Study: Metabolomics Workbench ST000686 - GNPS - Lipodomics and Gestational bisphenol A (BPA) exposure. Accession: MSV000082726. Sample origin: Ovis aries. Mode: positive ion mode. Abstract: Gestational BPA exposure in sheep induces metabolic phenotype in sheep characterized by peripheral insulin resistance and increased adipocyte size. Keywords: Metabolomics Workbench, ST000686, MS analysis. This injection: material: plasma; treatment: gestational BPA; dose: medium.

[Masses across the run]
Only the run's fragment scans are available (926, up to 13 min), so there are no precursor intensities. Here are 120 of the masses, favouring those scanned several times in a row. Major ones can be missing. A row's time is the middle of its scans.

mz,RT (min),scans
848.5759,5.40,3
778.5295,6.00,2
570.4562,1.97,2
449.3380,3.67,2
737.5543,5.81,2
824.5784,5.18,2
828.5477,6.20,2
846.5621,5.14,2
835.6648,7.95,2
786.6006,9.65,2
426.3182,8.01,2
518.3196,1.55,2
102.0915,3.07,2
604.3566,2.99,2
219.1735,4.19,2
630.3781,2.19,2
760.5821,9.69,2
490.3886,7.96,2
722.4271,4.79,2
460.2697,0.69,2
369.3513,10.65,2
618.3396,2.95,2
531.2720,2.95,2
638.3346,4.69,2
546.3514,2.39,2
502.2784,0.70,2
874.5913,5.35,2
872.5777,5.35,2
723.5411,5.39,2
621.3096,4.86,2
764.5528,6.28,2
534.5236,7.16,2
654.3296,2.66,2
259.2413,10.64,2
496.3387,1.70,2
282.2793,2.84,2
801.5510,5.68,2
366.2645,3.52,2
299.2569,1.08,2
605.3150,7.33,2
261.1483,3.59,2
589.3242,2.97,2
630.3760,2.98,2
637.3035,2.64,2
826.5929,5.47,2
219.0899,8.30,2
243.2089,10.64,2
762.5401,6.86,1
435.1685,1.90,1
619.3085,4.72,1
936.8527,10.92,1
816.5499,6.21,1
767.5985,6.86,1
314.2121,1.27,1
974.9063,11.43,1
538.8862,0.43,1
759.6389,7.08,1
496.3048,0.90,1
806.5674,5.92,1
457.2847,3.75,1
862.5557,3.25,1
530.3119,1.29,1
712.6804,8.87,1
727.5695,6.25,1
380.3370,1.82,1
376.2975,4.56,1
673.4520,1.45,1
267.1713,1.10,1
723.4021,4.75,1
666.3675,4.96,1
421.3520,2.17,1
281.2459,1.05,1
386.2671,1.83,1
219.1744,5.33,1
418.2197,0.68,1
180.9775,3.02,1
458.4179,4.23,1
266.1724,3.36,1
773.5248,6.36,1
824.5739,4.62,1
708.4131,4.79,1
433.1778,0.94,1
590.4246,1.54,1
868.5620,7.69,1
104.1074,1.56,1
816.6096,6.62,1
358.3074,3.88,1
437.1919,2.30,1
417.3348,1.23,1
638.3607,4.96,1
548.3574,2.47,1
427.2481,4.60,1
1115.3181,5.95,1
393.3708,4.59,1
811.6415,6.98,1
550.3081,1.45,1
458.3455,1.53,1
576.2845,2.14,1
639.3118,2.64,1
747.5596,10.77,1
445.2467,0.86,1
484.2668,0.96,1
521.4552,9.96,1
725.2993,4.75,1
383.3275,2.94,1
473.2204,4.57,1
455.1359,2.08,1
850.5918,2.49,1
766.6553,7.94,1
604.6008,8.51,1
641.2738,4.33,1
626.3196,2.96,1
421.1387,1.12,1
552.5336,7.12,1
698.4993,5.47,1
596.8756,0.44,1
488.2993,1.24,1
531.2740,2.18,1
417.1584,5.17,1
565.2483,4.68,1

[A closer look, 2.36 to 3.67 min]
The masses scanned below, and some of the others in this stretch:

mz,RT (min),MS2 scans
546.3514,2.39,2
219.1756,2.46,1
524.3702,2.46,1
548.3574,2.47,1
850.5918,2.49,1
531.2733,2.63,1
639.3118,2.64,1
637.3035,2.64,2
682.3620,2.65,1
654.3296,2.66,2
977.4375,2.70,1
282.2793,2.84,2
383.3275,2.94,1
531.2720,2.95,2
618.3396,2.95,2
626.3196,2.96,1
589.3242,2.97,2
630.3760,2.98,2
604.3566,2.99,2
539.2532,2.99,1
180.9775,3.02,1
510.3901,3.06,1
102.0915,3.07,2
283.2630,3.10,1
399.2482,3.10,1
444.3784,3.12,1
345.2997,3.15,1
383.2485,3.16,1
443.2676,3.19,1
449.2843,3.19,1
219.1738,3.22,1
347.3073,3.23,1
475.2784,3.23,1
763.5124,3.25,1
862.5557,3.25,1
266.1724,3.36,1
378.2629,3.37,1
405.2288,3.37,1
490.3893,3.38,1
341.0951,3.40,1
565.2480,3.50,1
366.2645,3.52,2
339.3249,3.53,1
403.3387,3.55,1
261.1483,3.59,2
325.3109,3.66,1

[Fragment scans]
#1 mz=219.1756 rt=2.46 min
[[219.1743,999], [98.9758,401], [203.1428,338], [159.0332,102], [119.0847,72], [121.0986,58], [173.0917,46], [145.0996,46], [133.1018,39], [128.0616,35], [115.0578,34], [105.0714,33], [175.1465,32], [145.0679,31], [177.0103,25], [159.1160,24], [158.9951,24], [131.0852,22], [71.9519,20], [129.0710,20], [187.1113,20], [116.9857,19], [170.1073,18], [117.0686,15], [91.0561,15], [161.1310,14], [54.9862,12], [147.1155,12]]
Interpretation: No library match. Formula: undetermined. Small ions: 131.0852 C10H11+.

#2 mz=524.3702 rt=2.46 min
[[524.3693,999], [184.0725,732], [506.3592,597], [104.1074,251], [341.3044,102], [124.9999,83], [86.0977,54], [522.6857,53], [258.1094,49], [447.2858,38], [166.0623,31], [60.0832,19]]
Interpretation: Level 3: LPC 18:0 | C26H54NO7P | [M+H]+. The spectrum gives chain length, not branching or attachment site.
Annotated peaks:
  m/z 104.1074 C5H14NO+
  m/z 124.9999 C2H6O4P+
  m/z 166.0623 C5H13NO3P+
  m/z 184.0725 C5H15NO4P+
  m/z 258.1094 C8H21NO6P+
  m/z 341.3044 C21H41O3+
  m/z 447.2858 C23H44O6P+
  m/z 506.3592 C26H53NO6P+ loss of H2O
  m/z 524.3693 C26H55NO7P+ (precursor)

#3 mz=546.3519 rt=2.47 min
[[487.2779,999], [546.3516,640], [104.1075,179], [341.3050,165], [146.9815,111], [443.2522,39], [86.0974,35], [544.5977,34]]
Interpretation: Appears at about the same time as scan 2, and the two masses fit one molecule, C26H54NO7P, as [M+H]+ there and [M+Na]+ here. C26H54NO7P, seen as [M+Na]+: LPC 18:0. Belongs to lysophosphatidylcholine.
Annotated peaks:
  m/z 104.1075 C5H14NO+
  m/z 146.9815 C2H5NaO4P+
  m/z 341.3050 C21H41O3+
  m/z 443.2522 C21H41NaO6P+
  m/z 487.2779 C23H45NaO7P+ loss of C3H9N
  m/z 546.3516 C26H54NNaO7P+ (precursor)

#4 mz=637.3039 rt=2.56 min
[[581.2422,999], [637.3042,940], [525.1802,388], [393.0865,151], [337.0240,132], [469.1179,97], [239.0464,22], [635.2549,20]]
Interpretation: Best ion formula, uncertain: C33H51O8P2+. Another ion of the same compound would help confirm this. (p = 0.76).
Annotated peaks:
  m/z 393.0865 C15H23O8P2+
  m/z 469.1179 C21H27O8P2+
  m/z 525.1802 C25H35O8P2+
  m/z 581.2422 C29H43O8P2+ loss of C4H8
  m/z 637.3042 C33H51O8P2+ (precursor)

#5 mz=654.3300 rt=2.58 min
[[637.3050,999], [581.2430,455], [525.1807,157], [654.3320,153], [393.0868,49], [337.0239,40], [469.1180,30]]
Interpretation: Tentatively CC(C)(C)c1ccc(OP2(=O)OCC3(CO2)COP(=O)(Oc2ccc(C(C)(C)C)cc2C(C)(C)C)OC3)c(C(C)(C)C)c1 (C33H50O8P2, [M+NH4]+). (p = 0.63).
Ranked candidates for C33H50O8P2 [M+NH4]+:
  CC(C)(C)c1ccc(OP2(=O)OCC3(CO2)COP(=O)(Oc2ccc(C(C)(C)C)cc2C(C)(C)C)OC3)c(C(C)(C)C)c1 0.63
  other 0.37
Annotated peaks:
  m/z 525.1807 C25H35O8P2+
  m/z 581.2430 C29H43O8P2+ loss of C4H11N
  m/z 637.3050 C33H51O8P2+ loss of NH3
  m/z 654.3320 C33H54NO8P2+ (precursor)

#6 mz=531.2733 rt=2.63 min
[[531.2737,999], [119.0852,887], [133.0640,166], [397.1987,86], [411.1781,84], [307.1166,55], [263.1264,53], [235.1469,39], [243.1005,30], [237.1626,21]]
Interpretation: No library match. Candidate ion formulas, none certain: C33H39O6+ 0.53. If C33H39O6+: fragments: 411.1781 C24H27O6+, 397.1987 C24H29O5+, 307.1166 C16H19O6+, 263.1264 C15H19O4+, 235.1469 C18H19+, 133.0640 C9H9O+, 119.0852 C9H11+.

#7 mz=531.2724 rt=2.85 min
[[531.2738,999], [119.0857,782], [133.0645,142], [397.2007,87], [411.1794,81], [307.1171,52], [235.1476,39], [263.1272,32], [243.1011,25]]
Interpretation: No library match. Candidate ion formulas, none certain: C33H39O6+ 0.44. Small ions: 119.0857 C9H11+.

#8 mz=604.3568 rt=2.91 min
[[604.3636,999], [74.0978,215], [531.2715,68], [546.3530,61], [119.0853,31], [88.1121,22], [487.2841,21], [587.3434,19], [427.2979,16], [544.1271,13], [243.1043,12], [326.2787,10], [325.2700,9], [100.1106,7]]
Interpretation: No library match. Formula: undetermined. Small ions: 119.0853 C9H11+, 88.1121 C5H14N+.

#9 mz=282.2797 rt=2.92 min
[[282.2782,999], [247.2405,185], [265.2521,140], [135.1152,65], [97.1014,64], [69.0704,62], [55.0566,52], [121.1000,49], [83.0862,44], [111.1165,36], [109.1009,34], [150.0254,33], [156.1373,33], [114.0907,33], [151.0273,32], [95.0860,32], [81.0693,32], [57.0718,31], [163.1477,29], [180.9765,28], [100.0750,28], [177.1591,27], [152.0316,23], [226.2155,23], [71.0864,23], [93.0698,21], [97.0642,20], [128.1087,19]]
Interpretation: Tentatively the lipid FA 18:1 amide (C18H35NO, [M+H]+). (p = 0.50).
Annotated peaks:
  m/z 69.0704 C5H9+
  m/z 81.0693 C6H9+
  m/z 83.0862 C6H11+
  m/z 93.0698 C7H9+
  m/z 95.0860 C7H11+
  m/z 97.0642 C6H9O+
  m/z 97.1014 C7H13+
  m/z 100.0750 C5H10NO+
  m/z 109.1009 C8H13+
  m/z 111.1165 C8H15+
  m/z 114.0907 C6H12NO+
  m/z 121.1000 C9H13+
  m/z 156.1373 C9H18NO+
  m/z 226.2155 C14H28NO+ loss of C4H8
  m/z 247.2405 C18H31+ loss of H2O + NH3
  m/z 265.2521 C18H33O+ loss of NH3
  m/z 282.2782 C18H36NO+ (precursor)

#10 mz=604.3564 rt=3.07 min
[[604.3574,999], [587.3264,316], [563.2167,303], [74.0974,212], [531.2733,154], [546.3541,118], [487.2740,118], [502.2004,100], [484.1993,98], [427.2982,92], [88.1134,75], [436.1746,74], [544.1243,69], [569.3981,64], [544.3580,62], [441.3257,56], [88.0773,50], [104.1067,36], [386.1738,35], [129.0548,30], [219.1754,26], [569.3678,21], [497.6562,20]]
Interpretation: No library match. Formula: undetermined. Mass differences fit NH3 to 587.3264. Small ions: 129.0548 C6H9O3+, 104.1067 C5H14NO+.

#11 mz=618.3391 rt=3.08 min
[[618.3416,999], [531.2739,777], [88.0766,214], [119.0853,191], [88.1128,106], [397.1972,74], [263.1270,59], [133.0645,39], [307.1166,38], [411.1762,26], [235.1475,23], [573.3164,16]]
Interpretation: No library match. Candidate ion formulas, none certain: C30H53NO10P+ 0.28. Small ions: 119.0853 C9H11+.

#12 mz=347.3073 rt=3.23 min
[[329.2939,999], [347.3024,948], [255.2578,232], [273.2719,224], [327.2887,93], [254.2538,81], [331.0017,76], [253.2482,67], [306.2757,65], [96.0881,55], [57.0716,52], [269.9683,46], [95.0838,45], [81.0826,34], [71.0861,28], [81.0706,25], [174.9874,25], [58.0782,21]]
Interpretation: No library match. Candidate ion formulas, none certain: C21H44ClO+ 0.13.

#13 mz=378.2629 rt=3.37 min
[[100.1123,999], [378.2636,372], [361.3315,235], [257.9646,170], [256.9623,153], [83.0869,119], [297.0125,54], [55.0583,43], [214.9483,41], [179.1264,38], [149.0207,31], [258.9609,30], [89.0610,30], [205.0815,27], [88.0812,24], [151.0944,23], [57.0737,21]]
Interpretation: Likely formula C22H35NO4 ([M+H]+, ion C22H36NO4+). (p = 0.79). Class: Benzene and substituted derivatives. This scan alone may not settle the call.
Ranked candidates for C22H35NO4 [M+H]+:
  CCCCCCCCOC(=O)c1ccccc1C(=O)OCCN(CC)CC 0.14
  other 0.86
Annotated peaks:
  m/z 100.1123 C6H14N+
  m/z 378.2636 C22H36NO4+ (precursor)

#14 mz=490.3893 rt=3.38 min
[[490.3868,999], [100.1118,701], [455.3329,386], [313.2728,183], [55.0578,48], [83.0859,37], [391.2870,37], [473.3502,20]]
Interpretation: Likely formula C30H51NO4 ([M+H]+, ion C30H52NO4+). (p = 0.74). Class: Steroids and steroid derivatives.
Annotated peaks:
  m/z 83.0859 C6H11+
  m/z 100.1118 C6H14N+
  m/z 313.2728 C19H37O3+
  m/z 490.3868 C30H52NO4+ (precursor)

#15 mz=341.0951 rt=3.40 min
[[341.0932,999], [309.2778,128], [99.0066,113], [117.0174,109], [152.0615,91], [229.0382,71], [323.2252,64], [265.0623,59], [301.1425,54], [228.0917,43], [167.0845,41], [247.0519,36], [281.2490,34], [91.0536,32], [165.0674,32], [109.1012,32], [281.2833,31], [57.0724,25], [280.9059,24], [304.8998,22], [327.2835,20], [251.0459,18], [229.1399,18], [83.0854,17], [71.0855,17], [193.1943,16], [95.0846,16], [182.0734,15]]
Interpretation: Best ion formula, uncertain: C19H18O4P+.

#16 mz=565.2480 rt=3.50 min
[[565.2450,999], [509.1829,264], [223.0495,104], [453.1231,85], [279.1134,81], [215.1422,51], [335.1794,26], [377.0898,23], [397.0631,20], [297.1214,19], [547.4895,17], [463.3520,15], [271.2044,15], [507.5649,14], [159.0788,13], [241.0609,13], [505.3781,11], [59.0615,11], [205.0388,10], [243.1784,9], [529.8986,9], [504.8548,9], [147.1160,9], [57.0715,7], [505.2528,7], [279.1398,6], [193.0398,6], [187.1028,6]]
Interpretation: Best ion formula, uncertain: C29H43O7P2+. (p = 0.58).
Annotated peaks:
  m/z 215.1422 C15H19O+
  m/z 223.0495 C4H17O6P2+
  m/z 241.0609 C11H14O4P+
  m/z 271.2044 C19H27O+
  m/z 279.1134 C15H20O3P+
  m/z 335.1794 C26H23+
  m/z 377.0898 C15H23O7P2+
  m/z 453.1231 C21H27O7P2+
  m/z 509.1829 C25H35O7P2+ loss of C4H8
  m/z 565.2450 C29H43O7P2+ (precursor)

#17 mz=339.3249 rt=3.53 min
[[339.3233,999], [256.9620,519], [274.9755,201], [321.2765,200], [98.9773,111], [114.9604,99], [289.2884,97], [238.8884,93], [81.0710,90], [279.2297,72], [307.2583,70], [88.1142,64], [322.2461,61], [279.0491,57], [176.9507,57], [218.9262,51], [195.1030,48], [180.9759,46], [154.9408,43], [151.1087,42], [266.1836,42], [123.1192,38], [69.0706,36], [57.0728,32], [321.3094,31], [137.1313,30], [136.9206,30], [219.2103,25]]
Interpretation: Best ion formula, uncertain: C22H43O2+.

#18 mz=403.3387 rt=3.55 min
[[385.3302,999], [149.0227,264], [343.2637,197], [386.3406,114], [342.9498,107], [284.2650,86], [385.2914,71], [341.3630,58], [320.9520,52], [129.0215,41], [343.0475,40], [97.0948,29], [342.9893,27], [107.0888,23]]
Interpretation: Likely formula C23H46O5 ([M+H]+, ion C23H47O5+). This scan alone may not settle the call. (p = 0.80).
Ranked candidates for C23H46O5 [M+H]+:
  [3-hydroxy-2,2-bis(hydroxymethyl)propyl] octadecanoate, CCCCCCCCCCCCCCCCCC(=O)OCC(CO)(CO)CO 0.12
  CC(CCC(C(=O)OCC(CO)(CO)CO)C(C)CC(C)(C)C)CC(C)(C)C 0.03
  other 0.85
Annotated peaks:
  m/z 385.3302 C23H45O4+ loss of H2O

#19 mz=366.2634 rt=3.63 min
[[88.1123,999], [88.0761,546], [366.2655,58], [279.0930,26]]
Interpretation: Best ion formula, uncertain: C21H36NO4+. (p = 0.85).
Annotated peaks:
  m/z 88.0761 C4H10NO+
  m/z 88.1123 C5H14N+
  m/z 366.2655 C21H36NO4+ (precursor)

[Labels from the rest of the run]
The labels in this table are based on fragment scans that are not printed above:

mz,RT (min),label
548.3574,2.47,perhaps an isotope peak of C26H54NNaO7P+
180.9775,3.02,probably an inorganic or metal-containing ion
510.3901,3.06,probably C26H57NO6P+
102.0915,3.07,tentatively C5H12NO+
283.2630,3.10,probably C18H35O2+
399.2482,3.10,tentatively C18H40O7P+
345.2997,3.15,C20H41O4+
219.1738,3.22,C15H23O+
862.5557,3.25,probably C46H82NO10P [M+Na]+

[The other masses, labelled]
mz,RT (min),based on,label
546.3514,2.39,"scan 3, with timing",probably [M+Na]+ of the molecule that gives 524.3702 (LPC 18:0)
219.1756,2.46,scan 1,unassigned
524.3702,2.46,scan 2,"LPC 18:0, C26H54NO7P [M+H]+"
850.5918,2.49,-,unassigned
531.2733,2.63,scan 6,unassigned
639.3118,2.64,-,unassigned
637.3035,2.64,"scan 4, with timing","probably [M+H]+ of the molecule that gives 654.3296 (C33H50O8P2), usually a lab contaminant"
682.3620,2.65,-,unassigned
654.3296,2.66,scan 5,"tentatively CC(C)(C)c1ccc(OP2(=O)OCC3(CO2)COP(=O)(Oc2ccc(C(C)(C)C)cc2C(C)(C)C)OC3)c(C(C)(C)C)c1, C33H50O8P2 [M+NH4]+, usually a lab contaminant"
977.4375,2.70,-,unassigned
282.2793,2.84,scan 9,"tentatively FA 18:1 amide, C18H35NO [M+H]+, usually a lab contaminant"
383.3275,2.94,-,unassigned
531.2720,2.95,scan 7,unassigned
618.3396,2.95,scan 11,unassigned
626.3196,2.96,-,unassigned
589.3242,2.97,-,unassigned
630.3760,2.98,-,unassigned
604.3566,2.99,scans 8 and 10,unassigned
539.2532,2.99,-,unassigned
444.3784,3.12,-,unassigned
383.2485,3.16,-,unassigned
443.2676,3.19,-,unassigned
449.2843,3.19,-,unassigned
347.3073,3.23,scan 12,unassigned
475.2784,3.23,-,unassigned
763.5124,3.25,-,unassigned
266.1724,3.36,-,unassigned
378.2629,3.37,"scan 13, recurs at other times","probably C22H35NO4 [M+H]+ (perhaps background, or a peak's tail)"
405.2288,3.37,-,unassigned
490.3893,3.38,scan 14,probably C30H51NO4 [M+H]+
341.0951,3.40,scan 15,tentatively C19H18O4P+
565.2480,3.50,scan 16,tentatively C29H43O7P2+
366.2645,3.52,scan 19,tentatively C21H36NO4+
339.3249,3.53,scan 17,tentatively C22H43O2+
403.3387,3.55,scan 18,probably C23H46O5 [M+H]+
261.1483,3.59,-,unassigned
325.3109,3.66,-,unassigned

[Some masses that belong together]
- At 2.46 min, 2 masses probably come from one molecule, LPC 18:0 (C26H54NO7P): 524.3702 [M+H]+ and 546.3514 [M+Na]+.
- At 2.66 min, 2 masses probably come from one molecule, tentatively CC(C)(C)c1ccc(OP2(=O)OCC3(CO2)COP(=O)(Oc2ccc(C(C)(C)C)cc2C(C)(C)C)OC3)c(C(C)(C)C)c1 (C33H50O8P2), usually a lab contaminant: 654.3296 [M+NH4]+ and 637.3035 [M+H]+.